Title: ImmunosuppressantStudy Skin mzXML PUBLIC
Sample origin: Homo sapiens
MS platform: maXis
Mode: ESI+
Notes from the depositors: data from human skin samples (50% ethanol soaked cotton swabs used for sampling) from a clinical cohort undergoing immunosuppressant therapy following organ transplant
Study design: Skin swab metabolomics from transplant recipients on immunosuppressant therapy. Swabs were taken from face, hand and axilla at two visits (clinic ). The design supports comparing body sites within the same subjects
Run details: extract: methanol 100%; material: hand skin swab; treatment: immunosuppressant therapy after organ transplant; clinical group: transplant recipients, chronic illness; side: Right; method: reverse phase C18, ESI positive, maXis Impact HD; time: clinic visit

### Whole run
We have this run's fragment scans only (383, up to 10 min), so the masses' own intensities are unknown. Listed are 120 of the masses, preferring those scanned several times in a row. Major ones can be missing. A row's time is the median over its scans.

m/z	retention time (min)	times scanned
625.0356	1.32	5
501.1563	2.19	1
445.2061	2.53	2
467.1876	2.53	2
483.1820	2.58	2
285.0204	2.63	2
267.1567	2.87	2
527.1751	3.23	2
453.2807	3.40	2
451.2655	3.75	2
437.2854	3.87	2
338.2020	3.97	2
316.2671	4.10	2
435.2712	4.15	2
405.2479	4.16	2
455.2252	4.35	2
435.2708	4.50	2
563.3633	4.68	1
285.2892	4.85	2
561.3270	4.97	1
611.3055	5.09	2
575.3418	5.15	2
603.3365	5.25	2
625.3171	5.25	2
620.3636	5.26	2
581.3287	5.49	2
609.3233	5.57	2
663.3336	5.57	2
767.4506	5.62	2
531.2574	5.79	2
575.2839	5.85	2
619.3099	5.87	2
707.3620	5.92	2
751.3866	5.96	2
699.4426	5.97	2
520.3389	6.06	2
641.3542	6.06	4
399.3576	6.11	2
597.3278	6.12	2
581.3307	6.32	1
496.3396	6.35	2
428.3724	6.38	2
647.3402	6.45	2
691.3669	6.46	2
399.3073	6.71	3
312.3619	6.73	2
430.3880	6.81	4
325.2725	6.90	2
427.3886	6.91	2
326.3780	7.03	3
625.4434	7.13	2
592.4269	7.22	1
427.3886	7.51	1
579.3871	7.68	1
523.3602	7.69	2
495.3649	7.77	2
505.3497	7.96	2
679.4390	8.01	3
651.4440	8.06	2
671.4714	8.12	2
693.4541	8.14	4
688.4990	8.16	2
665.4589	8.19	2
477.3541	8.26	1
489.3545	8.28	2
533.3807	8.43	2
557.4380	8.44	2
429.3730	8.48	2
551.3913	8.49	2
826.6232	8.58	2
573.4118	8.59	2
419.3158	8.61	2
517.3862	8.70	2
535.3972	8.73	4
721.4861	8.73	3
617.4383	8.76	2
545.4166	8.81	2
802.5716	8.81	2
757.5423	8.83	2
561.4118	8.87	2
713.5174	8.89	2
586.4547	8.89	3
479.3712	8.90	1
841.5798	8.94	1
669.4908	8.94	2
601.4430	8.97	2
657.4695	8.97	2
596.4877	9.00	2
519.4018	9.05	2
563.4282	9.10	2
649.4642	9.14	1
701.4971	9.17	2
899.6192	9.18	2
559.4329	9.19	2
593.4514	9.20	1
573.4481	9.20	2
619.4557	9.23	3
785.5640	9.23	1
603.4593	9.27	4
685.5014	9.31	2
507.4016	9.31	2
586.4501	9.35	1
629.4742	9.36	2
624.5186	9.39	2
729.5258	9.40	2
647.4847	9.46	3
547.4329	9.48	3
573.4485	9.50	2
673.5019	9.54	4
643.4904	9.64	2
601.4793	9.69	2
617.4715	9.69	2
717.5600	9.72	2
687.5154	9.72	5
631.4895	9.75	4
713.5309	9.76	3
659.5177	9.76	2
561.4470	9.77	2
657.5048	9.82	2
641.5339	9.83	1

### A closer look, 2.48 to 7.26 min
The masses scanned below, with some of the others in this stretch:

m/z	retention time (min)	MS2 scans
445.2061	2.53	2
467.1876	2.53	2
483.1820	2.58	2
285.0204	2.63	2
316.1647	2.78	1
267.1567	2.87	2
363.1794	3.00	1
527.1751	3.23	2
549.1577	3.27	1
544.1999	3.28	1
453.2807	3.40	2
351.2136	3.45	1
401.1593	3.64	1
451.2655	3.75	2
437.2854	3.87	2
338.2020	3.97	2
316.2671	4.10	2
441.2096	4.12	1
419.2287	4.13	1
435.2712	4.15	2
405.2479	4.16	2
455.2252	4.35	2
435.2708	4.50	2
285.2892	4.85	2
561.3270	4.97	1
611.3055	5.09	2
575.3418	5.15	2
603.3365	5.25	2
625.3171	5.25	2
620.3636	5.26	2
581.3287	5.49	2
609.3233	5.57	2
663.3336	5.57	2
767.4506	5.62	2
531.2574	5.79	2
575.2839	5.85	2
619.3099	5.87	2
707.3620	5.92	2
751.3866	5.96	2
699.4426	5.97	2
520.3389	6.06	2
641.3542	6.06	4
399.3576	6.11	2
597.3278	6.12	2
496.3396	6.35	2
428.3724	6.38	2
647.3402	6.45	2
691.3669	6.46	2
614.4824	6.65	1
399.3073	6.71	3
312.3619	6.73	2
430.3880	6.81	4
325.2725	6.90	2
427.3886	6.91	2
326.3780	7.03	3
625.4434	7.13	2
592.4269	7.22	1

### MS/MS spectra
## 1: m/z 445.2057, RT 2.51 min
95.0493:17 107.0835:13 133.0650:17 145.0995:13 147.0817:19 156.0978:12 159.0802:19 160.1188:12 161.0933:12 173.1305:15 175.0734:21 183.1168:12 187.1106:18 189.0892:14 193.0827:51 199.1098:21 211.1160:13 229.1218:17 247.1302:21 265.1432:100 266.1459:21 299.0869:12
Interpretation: Composition C21H33O10+; not identified further. This scan alone may not settle the call.

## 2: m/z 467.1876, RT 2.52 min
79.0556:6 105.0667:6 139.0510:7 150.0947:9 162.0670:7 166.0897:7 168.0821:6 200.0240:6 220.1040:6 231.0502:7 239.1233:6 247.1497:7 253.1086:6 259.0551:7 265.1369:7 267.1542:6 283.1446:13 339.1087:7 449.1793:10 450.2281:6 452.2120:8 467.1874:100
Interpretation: Tentative composition C21H32NaO10+. This scan alone may not settle the call.
Peak formulas, by exact mass:
162.0670 C10H10O2+•
231.0502 C9H11O7+
247.1497 C19H19+
253.1086 C13H17O5+
339.1087 C16H19O8+
449.1793 C21H30NaO9+ loss of H2O
467.1874 C21H32NaO10+ (precursor)

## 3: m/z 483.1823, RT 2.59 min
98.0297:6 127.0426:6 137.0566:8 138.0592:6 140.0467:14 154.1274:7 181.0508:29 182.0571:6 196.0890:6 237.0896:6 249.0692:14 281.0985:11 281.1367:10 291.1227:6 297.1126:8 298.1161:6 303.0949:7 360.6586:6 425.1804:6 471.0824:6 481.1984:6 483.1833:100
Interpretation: Tentative composition C21H32NaO11+. Another ion of the same compound would help confirm this.
Peak formulas, by exact mass:
137.0566 C6H10NaO2+
140.0467 C7H8O3+•
181.0508 C9H9O4+
196.0890 C14H12O+•
281.0985 C12H18NaO6+
291.1227 C16H19O5+
297.1126 C18H17O4+
483.1833 C21H32NaO11+ (precursor)

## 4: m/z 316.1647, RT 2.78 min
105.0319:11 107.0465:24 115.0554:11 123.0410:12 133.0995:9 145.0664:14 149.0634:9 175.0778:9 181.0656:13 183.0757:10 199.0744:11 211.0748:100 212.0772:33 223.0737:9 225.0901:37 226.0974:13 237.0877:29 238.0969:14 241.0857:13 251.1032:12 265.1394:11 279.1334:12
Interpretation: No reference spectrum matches. Formula: undetermined.

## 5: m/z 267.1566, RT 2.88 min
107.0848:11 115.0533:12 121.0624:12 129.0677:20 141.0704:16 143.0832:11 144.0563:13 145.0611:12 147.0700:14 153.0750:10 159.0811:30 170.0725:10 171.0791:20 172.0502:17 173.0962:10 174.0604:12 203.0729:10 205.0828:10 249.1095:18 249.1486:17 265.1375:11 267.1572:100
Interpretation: Tentative composition C13H24NaO4+.

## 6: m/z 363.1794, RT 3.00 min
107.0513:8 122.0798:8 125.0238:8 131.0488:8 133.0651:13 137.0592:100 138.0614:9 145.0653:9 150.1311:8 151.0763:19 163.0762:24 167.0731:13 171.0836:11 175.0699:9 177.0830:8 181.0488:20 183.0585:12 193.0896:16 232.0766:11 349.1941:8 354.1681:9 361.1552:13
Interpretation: C20H27O6+; most likely C20H26O6 as [M+H]+. No structure assigned.
Peak formulas, by exact mass:
125.0238 C6H5O3+
131.0488 C9H7O+
133.0651 C9H9O+
137.0592 C8H9O2+
145.0653 C10H9O+
151.0763 C9H11O2+
163.0762 C10H11O2+
181.0488 C9H9O4+
Structure candidates for C20H26O6 [M+H]+, most likely first:
0.21 Secoisolariciresinol, COc1cc(CC(CO)C(CO)Cc2ccc(O)c(OC)c2)ccc1O
0.06 Tetrahydrodehydrodiconiferyl alcohol, COc1cc(CC(CO)c2cc(CCCO)cc(OC)c2O)ccc1O
0.05 COc1cc(CC(CO)C(CO)Cc2ccc(O)c(CO)c2)ccc1O
0.68 something else

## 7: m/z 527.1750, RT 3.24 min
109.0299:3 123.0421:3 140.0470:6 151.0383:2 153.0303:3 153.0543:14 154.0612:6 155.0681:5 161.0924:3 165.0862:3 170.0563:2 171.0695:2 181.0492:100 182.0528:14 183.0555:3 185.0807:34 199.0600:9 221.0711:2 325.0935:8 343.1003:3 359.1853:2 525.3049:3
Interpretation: Tentatively COc1cc(C(=O)OCC2OC(Oc3cc(OC)c(OC)c(OC)c3)C(O)C(O)C2O)cc(OC)c1O or a related isomer (C24H30O13, [M+H]+). Class: Tannins.
Peak formulas, by exact mass:
153.0543 C8H9O3+
181.0492 C9H9O4+
185.0807 C9H13O4+
199.0600 C9H11O5+
325.0935 C15H17O8+
Structure candidates for C24H30O13 [M+H]+, most likely first:
0.12 COc1cc(C(=O)OCC2OC(Oc3cc(OC)c(OC)c(OC)c3)C(O)C(O)C2O)cc(OC)c1O
0.04 COc1cc(OC)c(OC2OC(COC(=O)c3cc(OC)c(O)c(OC)c3)C(O)C(O)C2O)c(OC)c1 (in silico)
0.84 something else

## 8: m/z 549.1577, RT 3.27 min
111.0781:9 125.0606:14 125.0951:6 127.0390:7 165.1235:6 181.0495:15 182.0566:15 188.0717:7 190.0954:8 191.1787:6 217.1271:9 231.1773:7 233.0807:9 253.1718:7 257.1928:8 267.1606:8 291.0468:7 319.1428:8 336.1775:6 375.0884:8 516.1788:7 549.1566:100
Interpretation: Appears at about the same time as scan 7, and the two masses fit one molecule, C24H30O13, as [M+H]+ there and [M+Na]+ here. That would make the ion C24H30NaO13+.

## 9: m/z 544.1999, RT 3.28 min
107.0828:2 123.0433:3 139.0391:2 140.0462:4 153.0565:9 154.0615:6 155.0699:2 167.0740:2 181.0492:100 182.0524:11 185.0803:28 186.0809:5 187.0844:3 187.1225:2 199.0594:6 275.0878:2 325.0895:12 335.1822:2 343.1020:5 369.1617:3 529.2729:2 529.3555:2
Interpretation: Appears at about the same time as scan 7, and the two masses fit one molecule, C24H30O13, as [M+H]+ there and [M+NH4]+ here. Tentatively COc1cc(C(=O)OCC2OC(Oc3cc(OC)c(OC)c(OC)c3)C(O)C(O)C2O)cc(OC)c1O or a related isomer (C24H30O13, [M+NH4]+). Class: Tannins.
Peak formulas, by exact mass:
181.0492 C9H9O4+
185.0803 C9H13O4+
199.0594 C9H11O5+
343.1020 C15H19O9+
Structure candidates for C24H30O13 [M+NH4]+, most likely first:
0.38 COc1cc(C(=O)OCC2OC(Oc3cc(OC)c(OC)c(OC)c3)C(O)C(O)C2O)cc(OC)c1O
0.62 something else

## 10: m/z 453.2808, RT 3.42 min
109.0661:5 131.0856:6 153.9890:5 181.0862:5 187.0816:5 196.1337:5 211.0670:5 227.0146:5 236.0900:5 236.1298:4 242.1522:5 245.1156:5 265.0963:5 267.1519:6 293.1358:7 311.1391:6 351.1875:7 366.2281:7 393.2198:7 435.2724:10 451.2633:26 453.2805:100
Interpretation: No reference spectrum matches. Formula: undetermined. Mass differences fit H2O to 435.2724. Small ions: 131.0856 C10H11+.

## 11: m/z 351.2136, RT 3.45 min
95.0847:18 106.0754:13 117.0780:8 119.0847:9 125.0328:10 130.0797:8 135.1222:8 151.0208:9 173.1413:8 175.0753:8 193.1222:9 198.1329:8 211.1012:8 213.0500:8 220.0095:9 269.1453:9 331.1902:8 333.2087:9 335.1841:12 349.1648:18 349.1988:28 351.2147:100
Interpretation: Tentative composition C18H32NaO5+. The call may need more than this one scan.

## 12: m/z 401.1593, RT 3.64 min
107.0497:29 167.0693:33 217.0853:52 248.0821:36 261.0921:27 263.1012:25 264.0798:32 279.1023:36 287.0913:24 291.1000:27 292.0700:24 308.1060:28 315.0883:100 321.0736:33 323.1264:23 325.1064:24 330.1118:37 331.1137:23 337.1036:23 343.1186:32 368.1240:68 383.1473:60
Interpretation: Tentatively syringaresinol, COc1cc(C2OCC3C(c4cc(OC)c(O)c(OC)c4)OCC23)cc(OC)c1O or a related isomer (C22H26O8, [M+H-H2O]+).
Peak formulas, by exact mass:
107.0497 C7H7O+
167.0693 C9H11O3+
217.0853 C13H13O3+
248.0821 C17H12O2+•
264.0798 C17H12O3+•
279.1023 C18H15O3+
287.0913 C16H15O5+
291.1000 C19H15O3+
308.1060 C19H16O4+•
315.0883 C17H15O6+ loss of C5H10O
323.1264 C20H19O4+ loss of C2H6O3
325.1064 C19H17O5+ loss of C3H8O2
330.1118 C18H18O6+•
343.1186 C19H19O6+ loss of C3H6O
368.1240 C21H20O6+•
383.1473 C22H23O6+ loss of H2O
Structure candidates for C22H26O8 [M+H-H2O]+, most likely first:
0.29 syringaresinol, COc1cc(C2OCC3C(c4cc(OC)c(O)c(OC)c4)OCC23)cc(OC)c1O
0.71 something else

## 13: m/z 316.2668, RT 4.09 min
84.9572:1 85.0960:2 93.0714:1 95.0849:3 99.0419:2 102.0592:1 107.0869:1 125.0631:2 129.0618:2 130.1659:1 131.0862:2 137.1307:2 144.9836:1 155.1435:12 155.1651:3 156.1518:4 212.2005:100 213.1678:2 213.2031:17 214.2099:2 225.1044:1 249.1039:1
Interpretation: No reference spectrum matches. Ranked ion formulas (unconfirmed): C18H38NOS+ 0.16. Small ions: 155.1435 C10H19O+.

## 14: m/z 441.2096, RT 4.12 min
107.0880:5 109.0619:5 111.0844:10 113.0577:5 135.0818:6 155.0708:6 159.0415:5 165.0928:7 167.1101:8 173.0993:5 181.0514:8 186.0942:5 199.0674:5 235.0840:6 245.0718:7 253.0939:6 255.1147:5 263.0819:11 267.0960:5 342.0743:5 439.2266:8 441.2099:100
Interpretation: Composition C20H34NaO9+; not identified further. Another ion of the same compound would help confirm this.

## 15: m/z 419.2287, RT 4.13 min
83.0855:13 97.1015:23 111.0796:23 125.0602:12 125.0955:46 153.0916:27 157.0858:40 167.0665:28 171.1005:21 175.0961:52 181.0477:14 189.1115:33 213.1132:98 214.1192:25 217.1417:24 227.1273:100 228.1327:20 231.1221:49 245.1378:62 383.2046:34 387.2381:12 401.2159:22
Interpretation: Tentative composition C20H35O9+.
Peak formulas, by exact mass:
83.0855 C6H11+
97.1015 C7H13+
111.0796 C7H11O+
125.0602 C7H9O2+
125.0955 C8H13O+
153.0916 C9H13O2+
157.0858 C8H13O3+
175.0961 C8H15O4+
189.1115 C9H17O4+
213.1132 C11H17O4+
227.1273 C12H19O4+
231.1221 C11H19O5+
245.1378 C12H21O5+
383.2046 C20H31O7+ loss of 2 H2O
401.2159 C20H33O8+ loss of H2O

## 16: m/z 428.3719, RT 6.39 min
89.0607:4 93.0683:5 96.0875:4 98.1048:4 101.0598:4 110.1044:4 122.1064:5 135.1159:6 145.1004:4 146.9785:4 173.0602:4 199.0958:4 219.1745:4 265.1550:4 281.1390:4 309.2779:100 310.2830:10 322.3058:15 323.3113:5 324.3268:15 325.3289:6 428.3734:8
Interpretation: Tentative composition C25H50NO4+.
Peak formulas, by exact mass:
101.0598 C5H9O2+
135.1159 C10H15+
145.1004 C11H13+
199.0958 C10H15O4+
219.1745 C15H23O+
309.2779 C20H37O2+
324.3268 C21H42NO+
428.3734 C25H50NO4+ (precursor)

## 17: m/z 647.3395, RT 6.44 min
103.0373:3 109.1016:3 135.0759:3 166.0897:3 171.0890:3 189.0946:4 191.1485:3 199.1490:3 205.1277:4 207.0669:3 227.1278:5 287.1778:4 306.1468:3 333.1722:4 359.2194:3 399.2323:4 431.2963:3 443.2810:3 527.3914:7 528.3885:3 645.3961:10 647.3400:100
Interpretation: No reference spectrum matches. Formula: undetermined. Small ions: 109.1016 C8H13+.

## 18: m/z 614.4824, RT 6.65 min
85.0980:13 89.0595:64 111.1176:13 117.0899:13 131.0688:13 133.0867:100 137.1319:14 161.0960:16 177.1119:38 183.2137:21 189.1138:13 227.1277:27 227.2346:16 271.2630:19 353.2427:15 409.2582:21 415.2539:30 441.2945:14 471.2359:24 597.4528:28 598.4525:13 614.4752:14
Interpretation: Tentatively CCCCCCCCCCCCCOCCOCCOCCOCCOCCOCCOCCOCCOCCO or a related isomer (C31H64O10, [M+NH4]+). Class: Organooxygen compounds.
Peak formulas, by exact mass:
89.0595 C4H9O2+
111.1176 C8H15+
133.0867 C6H13O3+
137.1319 C10H17+
161.0960 C11H13O+
177.1119 C8H17O4+
189.1138 C12H15NO+•
227.1277 C12H19O4+
271.2630 C17H35O2+
415.2539 C18H39O10+
598.4525 C30H64NO10+ loss of CH4
Structure candidates for C31H64O10 [M+NH4]+, most likely first:
0.31 CCCCCCCCCCCCCOCCOCCOCCOCCOCCOCCOCCOCCOCCO
0.12 CC(C)CCCCCCCCCCOCCOCCOCCOCCOCCOCCOCCOCCOCCO
0.57 something else

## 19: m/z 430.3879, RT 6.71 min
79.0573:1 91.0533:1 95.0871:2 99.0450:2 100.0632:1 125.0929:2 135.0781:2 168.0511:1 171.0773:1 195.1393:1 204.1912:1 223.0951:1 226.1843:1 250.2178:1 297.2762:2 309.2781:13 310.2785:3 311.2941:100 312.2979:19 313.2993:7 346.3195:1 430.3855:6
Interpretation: Tentatively bis(2-hydroxyethyl)-methyl-(2-octadecanoyloxyethyl)azanium, CCCCCCCCCCCCCCCCCC(=O)OCC[N+](C)(CCO)CCO or a related isomer (C25H52NO4, [M]+). This scan alone may not settle the call.
Peak formulas, by exact mass:
311.2941 C20H39O2+
430.3855 C25H52NO4+ (precursor)

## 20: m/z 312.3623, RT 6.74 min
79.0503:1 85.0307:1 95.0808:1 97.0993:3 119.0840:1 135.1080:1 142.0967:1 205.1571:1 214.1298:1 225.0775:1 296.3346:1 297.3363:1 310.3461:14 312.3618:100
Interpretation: Tentative composition C21H46N+.

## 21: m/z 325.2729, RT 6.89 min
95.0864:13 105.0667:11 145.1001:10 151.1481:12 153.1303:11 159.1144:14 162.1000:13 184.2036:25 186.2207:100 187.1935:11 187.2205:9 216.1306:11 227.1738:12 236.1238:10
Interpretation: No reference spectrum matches. Formula: undetermined. Small ions: 151.1481 C11H19+, 95.0864 C7H11+.

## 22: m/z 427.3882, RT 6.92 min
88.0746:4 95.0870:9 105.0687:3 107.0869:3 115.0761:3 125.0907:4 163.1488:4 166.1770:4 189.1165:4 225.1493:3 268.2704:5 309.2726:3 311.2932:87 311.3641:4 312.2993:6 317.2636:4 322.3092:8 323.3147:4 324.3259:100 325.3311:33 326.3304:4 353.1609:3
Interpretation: C25H51N2O3+; most likely C25H50N2O3 as [M+H]+. No structure assigned. This scan alone may not settle the call.
Peak formulas, by exact mass:
311.2932 C20H39O2+
322.3092 C21H40NO+
324.3259 C21H42NO+
Structure candidates for C25H50N2O3 [M+H]+, most likely first:
0.36 carboxymethyl-dimethyl-[3-(octadecanoylamino)propyl]azanium, CCCCCCCCCCCCCCCCCC(=O)NCCC[N+](C)(C)CC(=O)[O-]
0.09 CC(C)CCCCCCCCCCCCCCC(=O)NCCC[N+](C)(C)CC(=O)[O-]
0.55 something else

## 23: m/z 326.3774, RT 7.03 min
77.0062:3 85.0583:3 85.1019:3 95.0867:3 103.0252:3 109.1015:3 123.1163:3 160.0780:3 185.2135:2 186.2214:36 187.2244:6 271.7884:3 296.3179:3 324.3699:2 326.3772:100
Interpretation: Tentatively Didecyl-dimethylammonium, CCCCCCCCCC[N+](C)(C)CCCCCCCCCC or a related isomer (C22H48N, [M]+). Class: Organonitrogen compounds.
Peak formulas, by exact mass:
85.1019 C6H13+
186.2214 C12H28N+
Structure candidates for C22H48N [M]+, most likely first:
0.43 Didecyl-dimethylammonium, CCCCCCCCCC[N+](C)(C)CCCCCCCCCC
0.57 something else

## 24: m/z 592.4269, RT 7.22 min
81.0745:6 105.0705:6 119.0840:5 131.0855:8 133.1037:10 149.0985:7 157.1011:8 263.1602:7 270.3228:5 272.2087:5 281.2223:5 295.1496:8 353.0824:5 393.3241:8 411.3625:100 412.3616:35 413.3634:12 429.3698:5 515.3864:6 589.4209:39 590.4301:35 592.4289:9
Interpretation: Tentative composition C35H59O7+. The selected precursor is its M+1 isotope peak.

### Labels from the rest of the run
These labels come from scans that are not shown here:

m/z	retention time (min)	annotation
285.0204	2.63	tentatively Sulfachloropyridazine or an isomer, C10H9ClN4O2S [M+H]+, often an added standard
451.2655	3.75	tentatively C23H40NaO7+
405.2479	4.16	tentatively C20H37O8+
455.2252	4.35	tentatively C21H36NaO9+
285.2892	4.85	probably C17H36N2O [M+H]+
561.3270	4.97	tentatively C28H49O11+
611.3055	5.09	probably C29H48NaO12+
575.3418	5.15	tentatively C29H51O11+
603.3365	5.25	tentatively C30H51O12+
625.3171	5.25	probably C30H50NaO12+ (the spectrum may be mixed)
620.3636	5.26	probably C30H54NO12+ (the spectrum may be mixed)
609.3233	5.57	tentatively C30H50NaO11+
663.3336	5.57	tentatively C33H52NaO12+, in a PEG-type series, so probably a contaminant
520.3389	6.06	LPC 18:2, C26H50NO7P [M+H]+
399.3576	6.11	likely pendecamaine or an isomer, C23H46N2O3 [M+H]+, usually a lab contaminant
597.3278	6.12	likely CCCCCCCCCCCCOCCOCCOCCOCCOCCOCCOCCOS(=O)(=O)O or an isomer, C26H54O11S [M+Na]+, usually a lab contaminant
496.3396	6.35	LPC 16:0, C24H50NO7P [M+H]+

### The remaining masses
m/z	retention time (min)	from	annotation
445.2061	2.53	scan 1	probably C21H33O10+
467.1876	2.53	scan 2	tentatively C21H32NaO10+
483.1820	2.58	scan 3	tentatively C21H32NaO11+
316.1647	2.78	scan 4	no label
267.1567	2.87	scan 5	tentatively C13H24NaO4+
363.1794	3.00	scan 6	probably C20H26O6 [M+H]+
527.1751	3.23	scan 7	tentatively COc1cc(C(=O)OCC2OC(Oc3cc(OC)c(OC)c(OC)c3)C(O)C(O)C2O)cc(OC)c1O or an isomer, C24H30O13 [M+H]+
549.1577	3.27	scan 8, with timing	probably [M+Na]+ of the molecule that gives 527.1751 (C24H30O13)
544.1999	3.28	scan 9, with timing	probably [M+NH4]+ of the molecule that gives 527.1751 (C24H30O13)
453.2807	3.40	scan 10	no label
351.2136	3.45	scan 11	tentatively C18H32NaO5+
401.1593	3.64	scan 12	tentatively syringaresinol or an isomer, C22H26O8 [M+H-H2O]+
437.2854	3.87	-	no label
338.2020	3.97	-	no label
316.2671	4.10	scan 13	no label
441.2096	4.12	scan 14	probably C20H34NaO9+
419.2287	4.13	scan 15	tentatively C20H35O9+
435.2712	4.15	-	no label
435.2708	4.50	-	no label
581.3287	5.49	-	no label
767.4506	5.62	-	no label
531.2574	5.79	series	likely a PEG-type polymer or detergent, one of a series with steps of C2H4O
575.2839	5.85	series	likely a PEG-type polymer or detergent, one of a series with steps of C2H4O
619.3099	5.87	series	likely a PEG-type polymer or detergent, one of a series with steps of C2H4O
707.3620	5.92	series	likely a PEG-type polymer or detergent, one of a series with steps of C2H4O
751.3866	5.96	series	likely a PEG-type polymer or detergent, one of a series with steps of C2H4O
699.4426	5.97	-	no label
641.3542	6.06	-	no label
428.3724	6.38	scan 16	tentatively C25H50NO4+
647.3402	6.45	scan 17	no label
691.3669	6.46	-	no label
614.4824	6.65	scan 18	tentatively CCCCCCCCCCCCCOCCOCCOCCOCCOCCOCCOCCOCCOCCO or an isomer, C31H64O10 [M+NH4]+, usually a lab contaminant
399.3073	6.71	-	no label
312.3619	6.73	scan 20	tentatively C21H46N+
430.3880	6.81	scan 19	tentatively bis(2-hydroxyethyl)-methyl-(2-octadecanoyloxyethyl)azanium or an isomer, C25H52NO4 [M]+, usually a lab contaminant
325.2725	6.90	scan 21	no label
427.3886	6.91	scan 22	probably C25H50N2O3 [M+H]+
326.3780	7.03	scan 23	tentatively Didecyl-dimethylammonium or an isomer, C22H48N [M]+, usually a lab contaminant
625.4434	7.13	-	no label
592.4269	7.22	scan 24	perhaps an isotope peak of C35H59O7+

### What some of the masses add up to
- At 3.23 min, 3 masses probably come from one molecule, tentatively COc1cc(C(=O)OCC2OC(Oc3cc(OC)c(OC)c(OC)c3)C(O)C(O)C2O)cc(OC)c1O or an isomer (C24H30O13): 527.1751 [M+H]+, 549.1577 [M+Na]+ and 544.1999 [M+NH4]+.